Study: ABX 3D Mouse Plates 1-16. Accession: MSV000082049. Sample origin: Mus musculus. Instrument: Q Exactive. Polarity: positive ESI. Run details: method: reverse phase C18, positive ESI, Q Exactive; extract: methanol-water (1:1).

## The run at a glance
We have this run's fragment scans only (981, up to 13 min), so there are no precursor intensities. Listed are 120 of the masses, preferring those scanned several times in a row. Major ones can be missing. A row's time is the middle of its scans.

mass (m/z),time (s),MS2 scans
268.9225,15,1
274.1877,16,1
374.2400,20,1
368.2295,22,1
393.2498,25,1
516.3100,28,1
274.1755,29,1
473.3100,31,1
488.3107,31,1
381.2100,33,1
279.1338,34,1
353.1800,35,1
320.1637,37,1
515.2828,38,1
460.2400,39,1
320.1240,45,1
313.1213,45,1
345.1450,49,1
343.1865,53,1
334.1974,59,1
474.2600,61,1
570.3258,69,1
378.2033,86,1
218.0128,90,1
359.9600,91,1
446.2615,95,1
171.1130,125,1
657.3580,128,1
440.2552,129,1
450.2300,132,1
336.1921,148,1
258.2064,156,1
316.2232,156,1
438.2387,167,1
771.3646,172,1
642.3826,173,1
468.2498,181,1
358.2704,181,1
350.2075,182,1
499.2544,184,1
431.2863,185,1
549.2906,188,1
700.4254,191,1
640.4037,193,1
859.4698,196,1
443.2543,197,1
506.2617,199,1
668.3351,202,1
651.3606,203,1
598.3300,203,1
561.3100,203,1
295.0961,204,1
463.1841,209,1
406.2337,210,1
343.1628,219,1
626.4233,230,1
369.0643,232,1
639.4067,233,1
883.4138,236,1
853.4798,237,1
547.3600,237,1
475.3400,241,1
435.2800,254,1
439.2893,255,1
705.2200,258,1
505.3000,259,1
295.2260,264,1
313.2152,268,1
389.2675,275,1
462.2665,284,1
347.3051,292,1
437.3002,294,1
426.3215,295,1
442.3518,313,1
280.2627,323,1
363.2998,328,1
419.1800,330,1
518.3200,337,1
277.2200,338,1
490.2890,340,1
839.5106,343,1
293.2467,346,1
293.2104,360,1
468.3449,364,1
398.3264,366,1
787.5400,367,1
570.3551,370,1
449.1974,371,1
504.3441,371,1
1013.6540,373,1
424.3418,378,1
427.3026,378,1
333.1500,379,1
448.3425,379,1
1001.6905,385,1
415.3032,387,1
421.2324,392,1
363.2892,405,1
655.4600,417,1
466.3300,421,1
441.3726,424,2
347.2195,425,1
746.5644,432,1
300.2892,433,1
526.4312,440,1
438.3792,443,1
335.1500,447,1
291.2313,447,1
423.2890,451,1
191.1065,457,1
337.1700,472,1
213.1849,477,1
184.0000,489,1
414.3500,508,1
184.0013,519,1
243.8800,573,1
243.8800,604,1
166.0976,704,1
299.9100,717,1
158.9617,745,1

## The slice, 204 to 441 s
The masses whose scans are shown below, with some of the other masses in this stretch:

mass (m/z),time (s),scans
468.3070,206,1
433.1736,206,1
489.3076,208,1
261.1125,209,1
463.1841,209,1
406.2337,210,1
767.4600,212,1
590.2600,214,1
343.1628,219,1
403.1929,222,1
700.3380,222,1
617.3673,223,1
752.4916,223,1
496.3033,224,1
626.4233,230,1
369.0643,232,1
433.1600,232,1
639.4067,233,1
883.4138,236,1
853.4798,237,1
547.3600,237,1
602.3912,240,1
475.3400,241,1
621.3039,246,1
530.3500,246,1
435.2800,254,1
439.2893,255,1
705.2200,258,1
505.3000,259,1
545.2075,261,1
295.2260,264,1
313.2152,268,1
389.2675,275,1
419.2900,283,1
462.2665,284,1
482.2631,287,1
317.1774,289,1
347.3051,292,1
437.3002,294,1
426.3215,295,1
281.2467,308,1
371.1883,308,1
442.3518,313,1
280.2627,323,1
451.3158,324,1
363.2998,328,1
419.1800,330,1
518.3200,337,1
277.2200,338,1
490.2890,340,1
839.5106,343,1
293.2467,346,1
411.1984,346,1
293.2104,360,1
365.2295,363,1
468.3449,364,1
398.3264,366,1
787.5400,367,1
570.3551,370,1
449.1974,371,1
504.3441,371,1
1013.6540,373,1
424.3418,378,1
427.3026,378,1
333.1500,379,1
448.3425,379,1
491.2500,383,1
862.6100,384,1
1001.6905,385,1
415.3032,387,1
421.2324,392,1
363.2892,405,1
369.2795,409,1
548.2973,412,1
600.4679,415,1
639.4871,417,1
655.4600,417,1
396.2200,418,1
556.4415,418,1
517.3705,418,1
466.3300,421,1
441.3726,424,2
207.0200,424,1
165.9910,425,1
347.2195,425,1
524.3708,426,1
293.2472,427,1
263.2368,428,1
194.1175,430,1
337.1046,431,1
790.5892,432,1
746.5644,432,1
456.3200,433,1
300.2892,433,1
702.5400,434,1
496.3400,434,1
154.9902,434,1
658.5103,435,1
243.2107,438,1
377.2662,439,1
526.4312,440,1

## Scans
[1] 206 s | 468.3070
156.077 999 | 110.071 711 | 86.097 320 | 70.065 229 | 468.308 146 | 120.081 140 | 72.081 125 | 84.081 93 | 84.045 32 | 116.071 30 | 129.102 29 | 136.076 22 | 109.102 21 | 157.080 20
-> Ion formula probably C24H42N3O6+. A better scan would help confirm this. Estimated probability 0.69.
Assigned peaks:
70.065: C4H8N+
72.081: C4H10N+
84.081: C5H10N+
86.097: C5H12N+
110.071: C5H8N3+
120.081: C8H10N+
156.077: C6H10N3O2+
468.308: C24H42N3O6+ (precursor)

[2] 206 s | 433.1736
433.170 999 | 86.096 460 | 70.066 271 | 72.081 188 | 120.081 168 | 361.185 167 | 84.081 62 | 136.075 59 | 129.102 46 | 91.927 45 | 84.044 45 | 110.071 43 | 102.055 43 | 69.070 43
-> Fragments with one fitting formula: 129.102 C6H13N2O+, 120.081 C8H10N+, 110.071 C5H8N3+, 102.055 C4H8NO2+, 86.096 C5H12N+, 84.081 C5H10N+, 84.044 C4H6NO+, 72.081 C4H10N+, 70.066 C4H8N+, 69.070 C5H9+. Possible markers: 120.081 (phenylalanine immonium), 86.096 (leucine or isoleucine immonium), 70.066 (proline immonium).

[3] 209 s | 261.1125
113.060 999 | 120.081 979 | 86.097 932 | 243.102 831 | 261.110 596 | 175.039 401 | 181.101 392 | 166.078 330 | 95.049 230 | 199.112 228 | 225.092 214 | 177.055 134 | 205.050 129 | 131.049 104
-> Mass differences fit H2O to 243.102, 2 H2O to 225.092, C4H8 to 205.050. Fragments with one fitting formula: 120.081 C8H10N+, 113.060 C6H9O2+, 95.049 C6H7O+, 86.097 C5H12N+. Possible markers: 120.081 (phenylalanine immonium), 86.097 (leucine or isoleucine immonium).

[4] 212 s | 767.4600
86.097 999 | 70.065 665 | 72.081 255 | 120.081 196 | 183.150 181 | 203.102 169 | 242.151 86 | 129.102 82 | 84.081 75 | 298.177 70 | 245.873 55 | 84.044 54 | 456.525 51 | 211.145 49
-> Fragments with one fitting formula: 129.102 C6H13N2O+, 120.081 C8H10N+, 86.097 C5H12N+, 84.081 C5H10N+, 84.044 C4H6NO+, 72.081 C4H10N+, 70.065 C4H8N+. Possible markers: 120.081 (phenylalanine immonium), 86.097 (leucine or isoleucine immonium), 70.065 (proline immonium).

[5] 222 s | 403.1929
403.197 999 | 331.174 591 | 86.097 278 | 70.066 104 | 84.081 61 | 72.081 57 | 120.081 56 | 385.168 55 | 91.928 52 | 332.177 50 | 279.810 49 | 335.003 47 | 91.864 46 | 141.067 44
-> Fragments with one fitting formula: 120.081 C8H10N+, 86.097 C5H12N+, 84.081 C5H10N+, 72.081 C4H10N+, 70.066 C4H8N+. Possible markers: 86.097 (leucine or isoleucine immonium), 70.066 (proline immonium).

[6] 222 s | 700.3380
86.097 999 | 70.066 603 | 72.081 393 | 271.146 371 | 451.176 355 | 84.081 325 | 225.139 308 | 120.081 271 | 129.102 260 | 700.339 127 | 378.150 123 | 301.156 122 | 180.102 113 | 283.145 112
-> Fragments with one fitting formula: 120.081 C8H10N+, 86.097 C5H12N+, 84.081 C5H10N+, 72.081 C4H10N+, 70.066 C4H8N+. Possible markers: 120.081 (phenylalanine immonium), 86.097 (leucine or isoleucine immonium), 84.081 (lysine or pipecolate immonium).

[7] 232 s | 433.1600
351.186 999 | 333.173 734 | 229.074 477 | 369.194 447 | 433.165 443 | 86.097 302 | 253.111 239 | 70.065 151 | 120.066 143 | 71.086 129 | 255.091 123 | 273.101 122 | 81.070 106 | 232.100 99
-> Fragments with one fitting formula: 120.066 C4H10NO3+, 86.097 C5H12N+, 81.070 C6H9+, 71.086 C5H11+, 70.065 C4H8N+. Possible markers: 86.097 (leucine or isoleucine immonium), 70.065 (proline immonium).

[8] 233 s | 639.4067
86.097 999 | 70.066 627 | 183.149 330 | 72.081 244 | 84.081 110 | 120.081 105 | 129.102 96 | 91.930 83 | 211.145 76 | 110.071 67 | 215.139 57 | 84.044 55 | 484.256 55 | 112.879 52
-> Likely formula C31H54N6O8 ([M+H]+, ion C31H55N6O8+). Estimated probability 0.88. Class: Polypeptides.
Assigned peaks:
70.066: C4H8N+
72.081: C4H10N+
84.044: C4H6NO+
84.081: C5H10N+
86.097: C5H12N+
110.071: C5H8N3+
120.081: C8H10N+
129.102: C6H13N2O+
183.149: C10H19N2O+
211.145: C11H19N2O2+
215.139: C10H19N2O3+

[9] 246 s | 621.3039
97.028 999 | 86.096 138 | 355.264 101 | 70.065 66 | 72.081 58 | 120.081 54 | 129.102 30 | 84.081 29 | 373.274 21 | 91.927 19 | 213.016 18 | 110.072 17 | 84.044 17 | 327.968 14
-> Fragments with one fitting formula: 120.081 C8H10N+, 97.028 C5H5O2+, 86.096 C5H12N+, 72.081 C4H10N+, 70.065 C4H8N+.

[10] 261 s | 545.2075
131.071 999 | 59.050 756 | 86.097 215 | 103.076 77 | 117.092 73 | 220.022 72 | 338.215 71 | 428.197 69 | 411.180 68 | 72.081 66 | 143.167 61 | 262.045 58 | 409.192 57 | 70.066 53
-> Fragments with one fitting formula: 131.071 C6H11O3+, 103.076 C5H11O2+, 86.097 C5H12N+, 72.081 C4H10N+, 70.066 C4H8N+, 59.050 C3H7O+. Possible markers: 86.097 (leucine or isoleucine immonium).

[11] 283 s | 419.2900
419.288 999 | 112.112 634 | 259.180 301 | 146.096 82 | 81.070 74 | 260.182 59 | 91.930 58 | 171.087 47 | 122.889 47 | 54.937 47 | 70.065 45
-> Ranked ion formulas (unconfirmed): C24H39N2O4+ 0.69. If right, neutral C24H38N2O4, [M+H]+. If C24H39N2O4+: fragment formulas: 259.180 C16H23N2O+, 146.096 C10H12N+, 112.112 C7H14N+, 81.070 C6H9+, 70.065 C4H8N+.

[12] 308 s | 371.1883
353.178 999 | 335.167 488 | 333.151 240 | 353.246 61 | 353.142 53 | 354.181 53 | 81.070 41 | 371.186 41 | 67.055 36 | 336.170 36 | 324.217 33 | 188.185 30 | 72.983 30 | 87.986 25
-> Mass differences fit H2O to 353.178, 2 H2O to 335.167. Ranked ion formulas (unconfirmed): C19H31O5S+ 0.86. If C19H31O5S+: fragments: 353.178 C19H29O4S+, 335.167 C19H27O3S+, 81.070 C6H9+.

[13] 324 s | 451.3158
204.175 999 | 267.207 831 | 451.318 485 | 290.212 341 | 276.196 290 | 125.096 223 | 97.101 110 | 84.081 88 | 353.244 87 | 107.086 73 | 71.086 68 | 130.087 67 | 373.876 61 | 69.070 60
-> Likely formula C25H42N2O5 ([M+H]+, ion C25H43N2O5+). Estimated probability 0.72.
Assigned peaks:
69.070: C5H9+
71.086: C5H11+
84.081: C5H10N+
97.101: C7H13+
107.086: C8H11+
125.096: C8H13O+
130.087: C6H12NO2+
204.175: C14H22N+
267.207: C15H27N2O2+
276.196: C17H26NO2+
290.212: C18H28NO2+
353.244: C19H33N2O4+ (C6H10O lost)
451.318: C25H43N2O5+ (precursor)

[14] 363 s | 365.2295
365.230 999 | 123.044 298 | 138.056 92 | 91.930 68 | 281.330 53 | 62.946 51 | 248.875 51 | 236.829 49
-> Ion formula probably C19H34NaO5+. This ion alone may not settle the call.

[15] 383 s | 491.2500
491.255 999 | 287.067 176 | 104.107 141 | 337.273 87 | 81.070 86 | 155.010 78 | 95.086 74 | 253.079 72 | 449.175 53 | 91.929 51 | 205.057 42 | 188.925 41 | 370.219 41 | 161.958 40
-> Fragments with one fitting formula: 104.107 C5H14NO+, 95.086 C7H11+, 81.070 C6H9+. Possible markers: 104.107 (choline).

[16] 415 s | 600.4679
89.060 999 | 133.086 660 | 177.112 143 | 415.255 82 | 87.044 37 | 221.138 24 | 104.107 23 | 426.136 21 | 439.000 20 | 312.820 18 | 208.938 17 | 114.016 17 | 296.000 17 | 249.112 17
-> Likely Polidocanol, CCCCCCCCCCCCOCCOCCOCCOCCOCCOCCOCCOCCOCCO or a close isomer (C30H62O10, [M+NH4]+). Estimated probability 0.85. Class: Organooxygen compounds.
Assigned peaks:
89.060: C4H9O2+
133.086: C6H13O3+
177.112: C8H17O4+
415.255: C18H39O10+

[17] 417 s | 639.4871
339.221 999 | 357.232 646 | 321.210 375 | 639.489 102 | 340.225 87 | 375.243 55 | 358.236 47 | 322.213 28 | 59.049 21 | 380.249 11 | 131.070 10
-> Ranked ion formulas (unconfirmed): C34H73O6P2+ 0.24.

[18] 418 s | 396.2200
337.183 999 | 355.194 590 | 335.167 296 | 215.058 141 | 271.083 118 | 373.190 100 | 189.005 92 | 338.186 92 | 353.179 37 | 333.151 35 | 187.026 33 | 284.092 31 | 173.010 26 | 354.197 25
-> Ranked ion formulas (unconfirmed): C21H34NO4S+ 0.45.

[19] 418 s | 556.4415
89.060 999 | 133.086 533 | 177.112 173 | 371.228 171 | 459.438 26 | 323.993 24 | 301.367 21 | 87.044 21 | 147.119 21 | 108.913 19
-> Likely Octaethylene glycol monododecyl ether, CCCCCCCCCCCCOCCOCCOCCOCCOCCOCCOCCOCCO or a close isomer (C28H58O9, [M+NH4]+). Estimated probability 0.75.
Assigned peaks:
89.060: C4H9O2+
133.086: C6H13O3+
177.112: C8H17O4+
371.228: C16H35O9+

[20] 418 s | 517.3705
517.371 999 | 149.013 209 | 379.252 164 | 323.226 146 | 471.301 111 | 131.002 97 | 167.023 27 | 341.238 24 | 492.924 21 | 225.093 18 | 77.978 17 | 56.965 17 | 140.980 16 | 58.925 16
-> The ion is C26H54NaO8+. This ion alone may not settle the call.

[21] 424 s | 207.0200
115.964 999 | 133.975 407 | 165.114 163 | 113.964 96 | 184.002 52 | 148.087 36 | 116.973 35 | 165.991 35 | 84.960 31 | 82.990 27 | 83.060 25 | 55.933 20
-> Reads as inorganic or metal-containing ion. A better scan would help confirm this. Estimated probability 0.78.

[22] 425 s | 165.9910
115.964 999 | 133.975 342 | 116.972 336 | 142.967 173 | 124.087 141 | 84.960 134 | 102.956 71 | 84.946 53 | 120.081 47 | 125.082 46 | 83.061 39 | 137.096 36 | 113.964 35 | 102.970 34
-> Reads as inorganic or metal-containing ion. Estimated probability 0.80.

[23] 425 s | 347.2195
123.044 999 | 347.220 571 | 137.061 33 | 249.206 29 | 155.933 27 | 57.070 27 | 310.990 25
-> Ion formula probably C19H32NaO4+. This ion alone may not settle the call. Estimated probability 0.54.
Assigned peaks:
123.044: C7H7O2+
347.220: C19H32NaO4+ (precursor)

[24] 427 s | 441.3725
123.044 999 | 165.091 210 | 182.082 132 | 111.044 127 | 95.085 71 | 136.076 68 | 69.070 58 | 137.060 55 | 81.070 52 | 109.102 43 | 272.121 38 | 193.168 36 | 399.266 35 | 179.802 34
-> Ion formula probably C30H49O2+. Estimated probability 0.77.
Assigned peaks:
69.070: C5H9+
81.070: C6H9+
95.085: C7H11+
109.102: C8H13+
111.044: C6H7O2+
123.044: C7H7O2+
137.060: C8H9O2+
165.091: C10H13O2+

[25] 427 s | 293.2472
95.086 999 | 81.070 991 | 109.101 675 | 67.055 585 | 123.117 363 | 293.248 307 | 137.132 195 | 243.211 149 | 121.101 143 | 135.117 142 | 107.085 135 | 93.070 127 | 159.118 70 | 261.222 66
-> Tentatively the lipid FA 18:3 methyl ester (C19H32O2, [M+H]+). Estimated probability 0.54.
Assigned peaks:
67.055: C5H7+
81.070: C6H9+
93.070: C7H9+
95.086: C7H11+
107.085: C8H11+
109.101: C8H13+
121.101: C9H13+
123.117: C9H15+
135.117: C10H15+
137.132: C10H17+
159.118: C12H15+
243.211: C18H27+
261.222: C18H29O+ (CH4O lost)
293.248: C19H33O2+ (precursor)

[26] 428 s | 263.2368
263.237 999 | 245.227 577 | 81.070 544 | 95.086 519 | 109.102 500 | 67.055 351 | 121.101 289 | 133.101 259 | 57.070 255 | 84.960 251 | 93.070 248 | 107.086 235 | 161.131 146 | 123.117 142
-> The ion is C18H31O+. Estimated probability 1.00.
Assigned peaks:
57.070: C4H9+
67.055: C5H7+
81.070: C6H9+
93.070: C7H9+
95.086: C7H11+
107.086: C8H11+
109.102: C8H13+
121.101: C9H13+
123.117: C9H15+
133.101: C10H13+
245.227: C18H29+ (H2O lost)
263.237: C18H31O+ (precursor)

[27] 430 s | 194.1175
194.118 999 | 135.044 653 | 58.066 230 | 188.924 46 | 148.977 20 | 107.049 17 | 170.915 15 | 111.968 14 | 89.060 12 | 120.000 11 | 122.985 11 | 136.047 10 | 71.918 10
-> Tentatively (4-carboxyphenyl)methyl-trimethylazanium, C[N+](C)(C)Cc1ccc(C(=O)O)cc1 (C11H16NO2, [M]+). Estimated probability 0.57.
Assigned peaks:
58.066: C3H8N+
135.044: C8H7O2+ (C3H9N lost)
194.118: C11H16NO2+ (precursor)
Candidates for C11H16NO2 [M]+, with the chance of each:
(4-carboxyphenyl)methyl-trimethylazanium, C[N+](C)(C)Cc1ccc(C(=O)O)cc1, p=0.57
(3-carboxyphenyl)methyl-trimethylazanium, C[N+](C)(C)Cc1cccc(C(=O)O)c1, p=0.06
none of these, p=0.37

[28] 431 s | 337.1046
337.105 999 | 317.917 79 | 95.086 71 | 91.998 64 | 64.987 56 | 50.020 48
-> Ion formula probably C18H18NaO5+.

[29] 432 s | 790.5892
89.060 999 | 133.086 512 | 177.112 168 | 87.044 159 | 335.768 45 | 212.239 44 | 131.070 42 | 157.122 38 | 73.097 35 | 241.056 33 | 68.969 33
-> Ion formula probably C39H84NO14+. Estimated probability 0.58.
Assigned peaks:
87.044: C4H7O2+
89.060: C4H9O2+
131.070: C6H11O3+
133.086: C6H13O3+
177.112: C8H17O4+
Candidates for C39H80O14 [M+NH4]+, with the chance of each:
CCCCCCCCCCCCCOCCOCCOCCOCCOCCOCCOCCOCCOCCOCCOCCOCCOCCO, p=0.47
none of these, p=0.53

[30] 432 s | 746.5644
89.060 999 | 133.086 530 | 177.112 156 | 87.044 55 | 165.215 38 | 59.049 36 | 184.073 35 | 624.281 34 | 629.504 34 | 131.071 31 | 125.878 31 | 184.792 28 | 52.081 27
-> Likely formula C37H76O13 ([M+NH4]+, ion C37H80NO13+). Estimated probability 0.88.
Assigned peaks:
87.044: C4H7O2+
89.060: C4H9O2+
133.086: C6H13O3+
177.112: C8H17O4+
Candidates for C37H76O13 [M+NH4]+, with the chance of each:
CCCCCCCCCCCCCOCCOCCOCCOCCOCCOCCOCCOCCOCCOCCOCCOCCO, p=0.46
CC(C)CCCCCCCCCCOCCOCCOCCOCCOCCOCCOCCOCCOCCOCCOCCOCCO, p=0.04
none of these, p=0.50

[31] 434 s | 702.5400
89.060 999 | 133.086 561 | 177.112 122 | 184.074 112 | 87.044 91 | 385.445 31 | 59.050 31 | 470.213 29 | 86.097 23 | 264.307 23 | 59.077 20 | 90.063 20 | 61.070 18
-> Ion formula probably C35H76NO12+. Estimated probability 0.58.
Assigned peaks:
87.044: C4H7O2+
89.060: C4H9O2+
133.086: C6H13O3+
177.112: C8H17O4+
Candidates for C35H72O12 [M+NH4]+, with the chance of each:
CCCCCCCCCCCCCOCCOCCOCCOCCOCCOCCOCCOCCOCCOCCOCCO, p=0.41
none of these, p=0.59

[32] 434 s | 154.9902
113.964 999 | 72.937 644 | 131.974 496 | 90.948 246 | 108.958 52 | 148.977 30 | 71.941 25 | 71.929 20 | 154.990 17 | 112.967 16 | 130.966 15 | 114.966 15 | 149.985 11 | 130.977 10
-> Reads as inorganic or metal-containing ion. Estimated probability 0.80.

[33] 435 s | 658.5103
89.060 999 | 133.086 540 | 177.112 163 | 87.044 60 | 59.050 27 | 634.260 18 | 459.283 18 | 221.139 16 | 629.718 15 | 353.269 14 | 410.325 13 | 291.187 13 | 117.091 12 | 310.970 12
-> Likely formula C33H68O11 ([M+NH4]+, ion C33H72NO11+). Estimated probability 0.78. Class: Organooxygen compounds.
Assigned peaks:
87.044: C4H7O2+
89.060: C4H9O2+
133.086: C6H13O3+
177.112: C8H17O4+
Candidates for C33H68O11 [M+NH4]+, with the chance of each:
C13-Alcohol-10-ethoxylate, CCCCCCCCCCCCCOCCOCCOCCOCCOCCOCCOCCOCCOCCOCCO, p=0.23
CCCCCCCCCCCC(C)OCCOCCOCCOCCOCCOCCOCCOCCOCCOCCO, p=0.20
CC(C)CCCCCCCCCCOCCOCCOCCOCCOCCOCCOCCOCCOCCOCCO, p=0.05
none of these, p=0.52

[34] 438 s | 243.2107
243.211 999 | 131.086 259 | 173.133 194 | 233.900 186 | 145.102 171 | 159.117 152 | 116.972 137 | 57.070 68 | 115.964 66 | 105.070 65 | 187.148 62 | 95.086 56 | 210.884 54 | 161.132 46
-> Ion formula probably C18H27+. May be an in-source fragment. Estimated probability 0.80.
Assigned peaks:
57.070: C4H9+
95.086: C7H11+
105.070: C8H9+
131.086: C10H11+
145.102: C11H13+ (C7H14 lost)
159.117: C12H15+ (C6H12 lost)
161.132: C12H17+ (C6H10 lost)
173.133: C13H17+ (C5H10 lost)
187.148: C14H19+ (C4H8 lost)
243.211: C18H27+ (precursor)

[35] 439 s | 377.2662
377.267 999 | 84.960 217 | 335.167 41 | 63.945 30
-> The ion is C21H38NaO4+. This ion alone may not settle the call.

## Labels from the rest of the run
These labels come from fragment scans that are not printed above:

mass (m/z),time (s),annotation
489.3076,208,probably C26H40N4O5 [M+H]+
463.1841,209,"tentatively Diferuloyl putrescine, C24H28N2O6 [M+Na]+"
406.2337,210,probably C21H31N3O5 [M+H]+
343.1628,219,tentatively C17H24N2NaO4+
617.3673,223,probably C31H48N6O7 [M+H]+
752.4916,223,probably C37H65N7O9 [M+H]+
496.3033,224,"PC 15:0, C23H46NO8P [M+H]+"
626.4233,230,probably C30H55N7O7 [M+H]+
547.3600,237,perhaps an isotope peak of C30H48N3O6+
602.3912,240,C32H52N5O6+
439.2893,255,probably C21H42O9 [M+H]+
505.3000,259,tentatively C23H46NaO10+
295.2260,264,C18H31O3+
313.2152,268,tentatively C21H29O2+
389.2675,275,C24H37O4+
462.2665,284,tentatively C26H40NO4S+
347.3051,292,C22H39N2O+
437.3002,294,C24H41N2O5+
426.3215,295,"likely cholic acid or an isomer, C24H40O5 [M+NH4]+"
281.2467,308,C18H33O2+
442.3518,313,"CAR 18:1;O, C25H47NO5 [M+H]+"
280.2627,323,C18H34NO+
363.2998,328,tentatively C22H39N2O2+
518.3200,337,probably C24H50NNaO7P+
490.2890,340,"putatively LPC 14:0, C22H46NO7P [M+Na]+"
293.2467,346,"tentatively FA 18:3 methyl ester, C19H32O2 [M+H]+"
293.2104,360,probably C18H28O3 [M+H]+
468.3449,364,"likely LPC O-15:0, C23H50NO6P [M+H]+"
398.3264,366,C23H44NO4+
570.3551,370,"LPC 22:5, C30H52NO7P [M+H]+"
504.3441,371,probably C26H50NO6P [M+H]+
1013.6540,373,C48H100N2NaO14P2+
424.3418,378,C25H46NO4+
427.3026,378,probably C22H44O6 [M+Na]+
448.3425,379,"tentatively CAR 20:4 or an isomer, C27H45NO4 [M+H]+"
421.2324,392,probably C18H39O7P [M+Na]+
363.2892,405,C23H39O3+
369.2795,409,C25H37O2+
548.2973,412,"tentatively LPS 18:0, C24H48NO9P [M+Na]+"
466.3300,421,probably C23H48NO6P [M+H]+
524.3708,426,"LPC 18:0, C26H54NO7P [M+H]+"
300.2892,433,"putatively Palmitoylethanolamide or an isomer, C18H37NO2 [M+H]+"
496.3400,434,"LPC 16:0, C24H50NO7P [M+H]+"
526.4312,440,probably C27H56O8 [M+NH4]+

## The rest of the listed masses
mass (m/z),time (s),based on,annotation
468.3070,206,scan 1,tentatively C24H42N3O6+
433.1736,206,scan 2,unknown
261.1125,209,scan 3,unknown
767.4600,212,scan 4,unknown
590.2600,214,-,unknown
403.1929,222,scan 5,unknown
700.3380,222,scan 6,unknown
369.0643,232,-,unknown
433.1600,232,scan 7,unknown
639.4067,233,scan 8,probably C31H54N6O8 [M+H]+
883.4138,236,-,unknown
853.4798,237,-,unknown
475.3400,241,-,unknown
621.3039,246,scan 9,unknown
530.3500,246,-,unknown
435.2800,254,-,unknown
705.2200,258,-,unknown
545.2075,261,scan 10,unknown
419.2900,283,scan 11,unknown
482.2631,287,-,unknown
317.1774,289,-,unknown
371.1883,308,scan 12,unknown
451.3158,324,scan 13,probably C25H42N2O5 [M+H]+
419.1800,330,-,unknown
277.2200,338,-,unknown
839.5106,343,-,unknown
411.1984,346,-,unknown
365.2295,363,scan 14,tentatively C19H34NaO5+
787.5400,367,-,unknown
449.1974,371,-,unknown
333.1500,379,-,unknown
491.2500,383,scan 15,unknown
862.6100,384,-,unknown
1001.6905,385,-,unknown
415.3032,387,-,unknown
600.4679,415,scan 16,"likely Polidocanol or an isomer, C30H62O10 [M+NH4]+, usually a lab contaminant"
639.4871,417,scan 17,unknown
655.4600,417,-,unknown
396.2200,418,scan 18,unknown
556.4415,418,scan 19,"likely Octaethylene glycol monododecyl ether or an isomer, C28H58O9 [M+NH4]+, usually a lab contaminant"
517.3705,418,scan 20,probably C26H54NaO8+
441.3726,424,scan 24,tentatively C30H49O2+
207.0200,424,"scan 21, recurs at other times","probably an inorganic or metal-containing ion (perhaps background, or a peak's tail)"
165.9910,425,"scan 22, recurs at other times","probably an inorganic or metal-containing ion (perhaps background, or a peak's tail)"
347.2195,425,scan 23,tentatively C19H32NaO4+
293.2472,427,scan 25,"tentatively FA 18:3 methyl ester, C19H32O2 [M+H]+"
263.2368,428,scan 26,C18H31O+
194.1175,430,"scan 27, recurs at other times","tentatively (4-carboxyphenyl)methyl-trimethylazanium, C11H16NO2 [M]+, usually a lab contaminant (perhaps background, or a peak's tail)"
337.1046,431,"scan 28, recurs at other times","tentatively C18H18NaO5+ (perhaps background, or a peak's tail)"
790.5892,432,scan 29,tentatively C39H84NO14+
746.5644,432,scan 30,probably C37H76O13 [M+NH4]+
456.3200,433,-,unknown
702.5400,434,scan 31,tentatively C35H76NO12+
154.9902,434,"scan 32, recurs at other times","probably an inorganic or metal-containing ion (perhaps background, or a peak's tail)"
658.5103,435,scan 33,probably C33H68O11 [M+NH4]+
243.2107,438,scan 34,tentatively C18H27+
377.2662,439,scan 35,probably C21H38NaO4+